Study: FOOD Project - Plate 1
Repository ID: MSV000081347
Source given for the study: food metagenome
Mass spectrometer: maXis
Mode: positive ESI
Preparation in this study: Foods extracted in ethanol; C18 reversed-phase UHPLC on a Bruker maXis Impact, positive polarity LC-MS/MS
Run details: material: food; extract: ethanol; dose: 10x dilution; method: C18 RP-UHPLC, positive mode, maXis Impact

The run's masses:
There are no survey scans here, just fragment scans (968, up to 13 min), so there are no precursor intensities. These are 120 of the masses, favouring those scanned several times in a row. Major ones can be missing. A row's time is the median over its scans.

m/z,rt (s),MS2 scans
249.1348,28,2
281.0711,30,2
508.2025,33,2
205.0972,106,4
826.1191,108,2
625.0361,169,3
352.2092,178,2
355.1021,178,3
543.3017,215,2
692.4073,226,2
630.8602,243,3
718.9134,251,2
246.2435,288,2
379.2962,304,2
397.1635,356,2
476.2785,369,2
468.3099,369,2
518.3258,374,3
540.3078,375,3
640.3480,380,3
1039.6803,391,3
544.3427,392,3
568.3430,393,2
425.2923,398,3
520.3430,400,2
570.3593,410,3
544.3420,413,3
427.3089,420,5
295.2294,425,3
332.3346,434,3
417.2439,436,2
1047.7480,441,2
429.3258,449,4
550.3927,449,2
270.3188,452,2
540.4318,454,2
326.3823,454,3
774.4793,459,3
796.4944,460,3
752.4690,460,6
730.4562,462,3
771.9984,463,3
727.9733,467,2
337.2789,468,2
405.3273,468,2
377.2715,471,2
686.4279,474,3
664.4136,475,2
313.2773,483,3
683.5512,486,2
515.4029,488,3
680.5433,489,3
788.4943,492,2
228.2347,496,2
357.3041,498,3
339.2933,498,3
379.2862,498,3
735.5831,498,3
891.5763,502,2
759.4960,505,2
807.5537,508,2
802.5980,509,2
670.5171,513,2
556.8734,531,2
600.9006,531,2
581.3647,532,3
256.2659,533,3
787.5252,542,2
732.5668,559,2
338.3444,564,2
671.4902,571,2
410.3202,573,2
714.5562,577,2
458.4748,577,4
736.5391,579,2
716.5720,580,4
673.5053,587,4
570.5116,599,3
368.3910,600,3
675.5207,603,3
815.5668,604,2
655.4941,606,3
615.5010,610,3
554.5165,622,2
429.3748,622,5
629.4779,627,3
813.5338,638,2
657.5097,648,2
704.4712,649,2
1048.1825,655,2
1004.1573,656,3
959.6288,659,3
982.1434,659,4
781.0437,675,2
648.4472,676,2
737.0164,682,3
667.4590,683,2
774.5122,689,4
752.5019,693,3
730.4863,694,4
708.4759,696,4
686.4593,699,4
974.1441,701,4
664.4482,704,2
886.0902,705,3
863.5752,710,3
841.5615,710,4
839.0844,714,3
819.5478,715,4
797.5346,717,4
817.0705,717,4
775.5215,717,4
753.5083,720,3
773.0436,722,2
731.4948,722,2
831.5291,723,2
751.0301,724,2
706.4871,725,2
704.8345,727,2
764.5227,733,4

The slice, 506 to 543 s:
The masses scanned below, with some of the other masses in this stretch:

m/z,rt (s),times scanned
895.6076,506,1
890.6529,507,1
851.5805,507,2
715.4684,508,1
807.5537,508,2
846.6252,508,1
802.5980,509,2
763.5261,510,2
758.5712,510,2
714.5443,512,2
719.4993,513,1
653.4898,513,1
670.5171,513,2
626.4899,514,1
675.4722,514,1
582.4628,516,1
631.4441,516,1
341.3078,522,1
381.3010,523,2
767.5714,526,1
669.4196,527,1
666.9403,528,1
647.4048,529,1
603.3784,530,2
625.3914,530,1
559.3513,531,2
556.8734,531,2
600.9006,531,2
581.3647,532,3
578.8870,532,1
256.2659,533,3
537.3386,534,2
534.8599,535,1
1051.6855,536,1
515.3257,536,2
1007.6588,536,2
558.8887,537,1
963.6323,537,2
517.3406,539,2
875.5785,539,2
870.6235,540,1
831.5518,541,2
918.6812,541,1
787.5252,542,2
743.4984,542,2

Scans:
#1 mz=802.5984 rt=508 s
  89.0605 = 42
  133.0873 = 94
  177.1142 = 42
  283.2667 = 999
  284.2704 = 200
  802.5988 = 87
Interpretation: Composition C40H84NO14+; not identified further. Much of the strong signal is not assigned to this ion.

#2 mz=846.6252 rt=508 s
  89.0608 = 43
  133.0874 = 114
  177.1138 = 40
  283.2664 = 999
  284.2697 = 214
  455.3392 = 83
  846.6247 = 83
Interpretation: Likely CCCCCCCCCCCCCCCC(=O)OCCOCCOCCOCCOCCOCCOCCOCCOCCOCCOCCOCCOCCO or a close isomer (C42H84O15, [M+NH4]+). (p = 0.73).
Peaks:
- 89.0608 = C4H9O2+
- 133.0874 = C6H13O3+
- 177.1138 = C8H17O4+
- 283.2664 = C18H35O2+
- 455.3392 = C26H47O6+
- 846.6247 = C42H88NO15+ (precursor)

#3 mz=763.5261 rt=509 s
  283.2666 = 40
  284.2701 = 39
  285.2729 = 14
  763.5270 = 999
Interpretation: Composition C38H76NaO13+; not identified further. This ion alone may not settle the call.

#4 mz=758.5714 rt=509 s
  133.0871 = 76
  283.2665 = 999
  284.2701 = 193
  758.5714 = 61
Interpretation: Composition C38H80NO13+; not identified further. Much of the strong signal is not assigned to this ion.

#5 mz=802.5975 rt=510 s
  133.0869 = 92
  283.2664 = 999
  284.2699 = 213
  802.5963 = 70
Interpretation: Likely CCCCCCCCCCCCCCCC(=O)OCCOCCOCCOCCOCCOCCOCCOCCOCCOCCOCCOCCO or a close isomer (C40H80O14, [M+NH4]+). (p = 0.72).
Peaks:
- 133.0869 = C6H13O3+
- 283.2664 = C18H35O2+
- 802.5963 = C40H84NO14+ (precursor)

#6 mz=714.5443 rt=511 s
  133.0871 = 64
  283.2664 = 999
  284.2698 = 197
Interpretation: Likely CCCCCCCCCCCCCCCC(=O)OCCOCCOCCOCCOCCOCCOCCOCCOCCOCCO or a close isomer (C36H72O12, [M+NH4]+). (p = 0.74).
Peaks:
- 133.0871 = C6H13O3+
- 283.2664 = C18H35O2+

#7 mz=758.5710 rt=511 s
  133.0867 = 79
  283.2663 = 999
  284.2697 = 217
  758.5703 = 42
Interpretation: Likely CCCCCCCCCCCCCCCC(=O)OCCOCCOCCOCCOCCOCCOCCOCCOCCOCCOCCO or a close isomer (C38H76O13, [M+NH4]+). (p = 0.72).
Peaks:
- 133.0867 = C6H13O3+
- 283.2663 = C18H35O2+
- 758.5703 = C38H80NO13+ (precursor)

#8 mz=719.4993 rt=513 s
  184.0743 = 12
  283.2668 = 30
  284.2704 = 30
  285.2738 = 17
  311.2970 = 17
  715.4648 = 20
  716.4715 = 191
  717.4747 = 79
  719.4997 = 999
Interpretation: Elutes with scan 6, and the two masses fit one molecule, C36H72O12, as [M+NH4]+ there and [M+Na]+ here. That would make the ion C36H72NaO12+.

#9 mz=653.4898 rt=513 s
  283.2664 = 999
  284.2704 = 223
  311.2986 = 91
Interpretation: [M+H]+ of C34H68O11; a weak lead is CCCCCCCCCCCCCCCC(=O)OCCOCCOCCOCCOCCOCCOCCOCCOCCO or something close to it. (p = 0.64).
Peaks:
- 283.2664 = C18H35O2+

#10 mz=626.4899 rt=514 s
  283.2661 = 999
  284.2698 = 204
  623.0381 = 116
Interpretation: Likely CCCCCCCCCCCCCCCC(=O)OCCOCCOCCOCCOCCOCCOCCOCCO or a close isomer (C32H64O10, [M+NH4]+). (p = 0.78).
Peaks:
- 283.2661 = C18H35O2+

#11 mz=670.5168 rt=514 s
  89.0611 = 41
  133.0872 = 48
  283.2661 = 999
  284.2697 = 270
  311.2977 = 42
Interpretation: Appears at about the same time as scan 9, and together they fit one molecule, C34H68O11, as [M+H]+ there and [M+NH4]+ here. Likely CCCCCCCCCCCCCCCC(=O)OCCOCCOCCOCCOCCOCCOCCOCCOCCO or a close isomer (C34H68O11, [M+NH4]+). (p = 0.71). Class: Fatty Acyls.
Peaks:
- 89.0611 = C4H9O2+
- 133.0872 = C6H13O3+
- 283.2661 = C18H35O2+
- 311.2977 = C20H39O2+

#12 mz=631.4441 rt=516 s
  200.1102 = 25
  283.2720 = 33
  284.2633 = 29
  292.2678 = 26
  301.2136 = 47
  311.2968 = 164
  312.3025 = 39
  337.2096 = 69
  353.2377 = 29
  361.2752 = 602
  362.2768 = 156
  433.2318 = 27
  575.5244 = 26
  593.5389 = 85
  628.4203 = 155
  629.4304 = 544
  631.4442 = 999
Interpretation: Appears at about the same time as scan 10, and together they fit one molecule, C32H64O10, as [M+NH4]+ there and [M+Na]+ here. So this ion is probably C32H64NaO10+.

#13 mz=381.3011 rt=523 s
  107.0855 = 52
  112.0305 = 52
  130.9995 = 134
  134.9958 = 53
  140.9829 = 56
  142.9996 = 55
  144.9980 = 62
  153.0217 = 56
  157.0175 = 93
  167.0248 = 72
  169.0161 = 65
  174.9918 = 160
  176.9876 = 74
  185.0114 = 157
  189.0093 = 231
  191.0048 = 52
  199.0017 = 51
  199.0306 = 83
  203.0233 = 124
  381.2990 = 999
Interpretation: Composition C21H42NaO4+; not identified further. This ion alone may not settle the call.

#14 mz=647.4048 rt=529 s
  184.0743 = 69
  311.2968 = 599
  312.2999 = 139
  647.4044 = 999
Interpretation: Candidate ion formulas, none certain: C33H59O12+, score 0.11.

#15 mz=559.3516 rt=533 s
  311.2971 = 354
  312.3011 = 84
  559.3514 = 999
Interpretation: Candidate ion formulas, none certain: C29H51O10+, score 0.14.

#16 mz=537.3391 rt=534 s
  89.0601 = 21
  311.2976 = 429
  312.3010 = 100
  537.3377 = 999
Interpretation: Unknown.

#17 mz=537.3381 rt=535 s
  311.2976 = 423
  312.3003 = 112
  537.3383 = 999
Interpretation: Candidate ion formulas, none certain: C29H49N2O5S+, score 0.12.

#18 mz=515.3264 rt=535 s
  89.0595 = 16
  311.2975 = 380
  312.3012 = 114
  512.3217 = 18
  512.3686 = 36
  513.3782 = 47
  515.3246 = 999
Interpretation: Candidate ion formulas, none certain: C27H47O9+, score 0.09.

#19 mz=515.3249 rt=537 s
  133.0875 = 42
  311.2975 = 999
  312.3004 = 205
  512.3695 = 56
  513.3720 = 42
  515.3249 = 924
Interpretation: Candidate ion formulas, none certain: C27H47O9+, score 0.17.

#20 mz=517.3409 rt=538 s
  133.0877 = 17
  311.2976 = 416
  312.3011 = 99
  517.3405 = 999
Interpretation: Candidate ion formulas, none certain: C27H49O9+, score 0.12.

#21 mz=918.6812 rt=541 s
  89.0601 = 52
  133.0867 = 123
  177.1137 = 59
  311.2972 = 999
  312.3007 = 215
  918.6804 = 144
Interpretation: [M+NH4]+ of C46H92O16; a weak lead is CCCCCCCCCCCCCCCCCC(=O)OCCOCCOCCOCCOCCOCCOCCOCCOCCOCCOCCOCCOCCOCCO or something close to it. (p = 0.69). Class: Fatty Acyls.
Peaks:
- 89.0601 = C4H9O2+
- 133.0867 = C6H13O3+
- 177.1137 = C8H17O4+
- 311.2972 = C20H39O2+
- 918.6804 = C46H96NO16+ (precursor)

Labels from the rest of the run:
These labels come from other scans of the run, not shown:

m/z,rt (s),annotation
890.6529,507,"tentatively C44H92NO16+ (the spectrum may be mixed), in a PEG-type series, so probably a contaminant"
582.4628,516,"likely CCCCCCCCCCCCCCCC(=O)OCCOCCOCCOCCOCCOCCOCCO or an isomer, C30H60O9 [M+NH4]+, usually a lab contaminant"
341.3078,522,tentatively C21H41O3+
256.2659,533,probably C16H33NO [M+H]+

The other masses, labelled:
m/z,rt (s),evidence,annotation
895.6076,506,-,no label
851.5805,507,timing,"probably [M+Na]+ of the molecule that gives 846.6252 (C42H84O15), usually a lab contaminant"
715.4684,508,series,"probably an ethoxylated polymer, in a series with steps of C2H4O"
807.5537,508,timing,"probably [M+Na]+ of the molecule that gives 802.5980 (C40H80O14), usually a lab contaminant"
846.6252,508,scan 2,"likely CCCCCCCCCCCCCCCC(=O)OCCOCCOCCOCCOCCOCCOCCOCCOCCOCCOCCOCCOCCO or an isomer, C42H84O15 [M+NH4]+, usually a lab contaminant"
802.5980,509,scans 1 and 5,"likely CCCCCCCCCCCCCCCC(=O)OCCOCCOCCOCCOCCOCCOCCOCCOCCOCCOCCOCCO or an isomer, C40H80O14 [M+NH4]+, usually a lab contaminant"
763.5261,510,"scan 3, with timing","probably [M+Na]+ of the molecule that gives 758.5712 (C38H76O13), usually a lab contaminant"
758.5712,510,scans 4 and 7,"likely CCCCCCCCCCCCCCCC(=O)OCCOCCOCCOCCOCCOCCOCCOCCOCCOCCOCCO or an isomer, C38H76O13 [M+NH4]+, usually a lab contaminant"
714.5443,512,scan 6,"likely CCCCCCCCCCCCCCCC(=O)OCCOCCOCCOCCOCCOCCOCCOCCOCCOCCO or an isomer, C36H72O12 [M+NH4]+, usually a lab contaminant"
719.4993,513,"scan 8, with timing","probably [M+Na]+ of the molecule that gives 714.5443 (C36H72O12), usually a lab contaminant"
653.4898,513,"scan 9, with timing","probably [M+H]+ of the molecule that gives 670.5171 (C34H68O11), usually a lab contaminant"
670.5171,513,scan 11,"likely CCCCCCCCCCCCCCCC(=O)OCCOCCOCCOCCOCCOCCOCCOCCOCCO or an isomer, C34H68O11 [M+NH4]+, usually a lab contaminant"
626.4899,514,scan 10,"likely CCCCCCCCCCCCCCCC(=O)OCCOCCOCCOCCOCCOCCOCCOCCO or an isomer, C32H64O10 [M+NH4]+, usually a lab contaminant"
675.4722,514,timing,"probably [M+Na]+ of the molecule that gives 670.5171 (C34H68O11), usually a lab contaminant"
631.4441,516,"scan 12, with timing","probably [M+Na]+ of the molecule that gives 626.4899 (C32H64O10), usually a lab contaminant"
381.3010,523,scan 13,probably C21H42NaO4+
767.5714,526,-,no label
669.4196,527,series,"probably an ethoxylated polymer, in a series with steps of C2H4O"
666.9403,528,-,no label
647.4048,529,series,"probably an ethoxylated polymer, in a series with steps of C2H4O"
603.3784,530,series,"probably an ethoxylated polymer, in a series with steps of C2H4O"
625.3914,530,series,"probably an ethoxylated polymer, in a series with steps of C2H4O"
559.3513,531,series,"probably an ethoxylated polymer, in a series with steps of C2H4O"
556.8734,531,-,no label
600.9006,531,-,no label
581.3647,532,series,"probably an ethoxylated polymer, in a series with steps of C2H4O"
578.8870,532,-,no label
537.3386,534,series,"probably an ethoxylated polymer, in a series with steps of C2H4O"
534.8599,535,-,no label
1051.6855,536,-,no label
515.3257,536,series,"probably an ethoxylated polymer, in a series with steps of C2H4O"
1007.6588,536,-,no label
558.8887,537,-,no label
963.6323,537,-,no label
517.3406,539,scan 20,no label
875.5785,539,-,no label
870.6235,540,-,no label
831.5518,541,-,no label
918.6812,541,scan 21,"tentatively CCCCCCCCCCCCCCCCCC(=O)OCCOCCOCCOCCOCCOCCOCCOCCOCCOCCOCCOCCOCCOCCO or an isomer, C46H92O16 [M+NH4]+, usually a lab contaminant"
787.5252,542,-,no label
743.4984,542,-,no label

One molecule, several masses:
- At 508 s, 2 masses probably come from one molecule, likely CCCCCCCCCCCCCCCC(=O)OCCOCCOCCOCCOCCOCCOCCOCCOCCOCCOCCOCCOCCO or an isomer (C42H84O15), usually a lab contaminant: 846.6252 [M+NH4]+ and 851.5805 [M+Na]+.
- At 509 s, 2 masses probably come from one molecule, likely CCCCCCCCCCCCCCCC(=O)OCCOCCOCCOCCOCCOCCOCCOCCOCCOCCOCCOCCO or an isomer (C40H80O14), usually a lab contaminant: 802.5980 [M+NH4]+ and 807.5537 [M+Na]+.
- At 510 s, 2 masses probably come from one molecule, likely CCCCCCCCCCCCCCCC(=O)OCCOCCOCCOCCOCCOCCOCCOCCOCCOCCOCCO or an isomer (C38H76O13), usually a lab contaminant: 758.5712 [M+NH4]+ and 763.5261 [M+Na]+.
- At 512 s, 2 masses probably come from one molecule, likely CCCCCCCCCCCCCCCC(=O)OCCOCCOCCOCCOCCOCCOCCOCCOCCOCCO or an isomer (C36H72O12), usually a lab contaminant: 714.5443 [M+NH4]+ and 719.4993 [M+Na]+.
- At 513 s, 3 masses probably come from one molecule, likely CCCCCCCCCCCCCCCC(=O)OCCOCCOCCOCCOCCOCCOCCOCCOCCO or an isomer (C34H68O11), usually a lab contaminant: 670.5171 [M+NH4]+, 653.4898 [M+H]+ and 675.4722 [M+Na]+.
- At 514 s, 2 masses probably come from one molecule, likely CCCCCCCCCCCCCCCC(=O)OCCOCCOCCOCCOCCOCCOCCOCCO or an isomer (C32H64O10), usually a lab contaminant: 626.4899 [M+NH4]+ and 631.4441 [M+Na]+.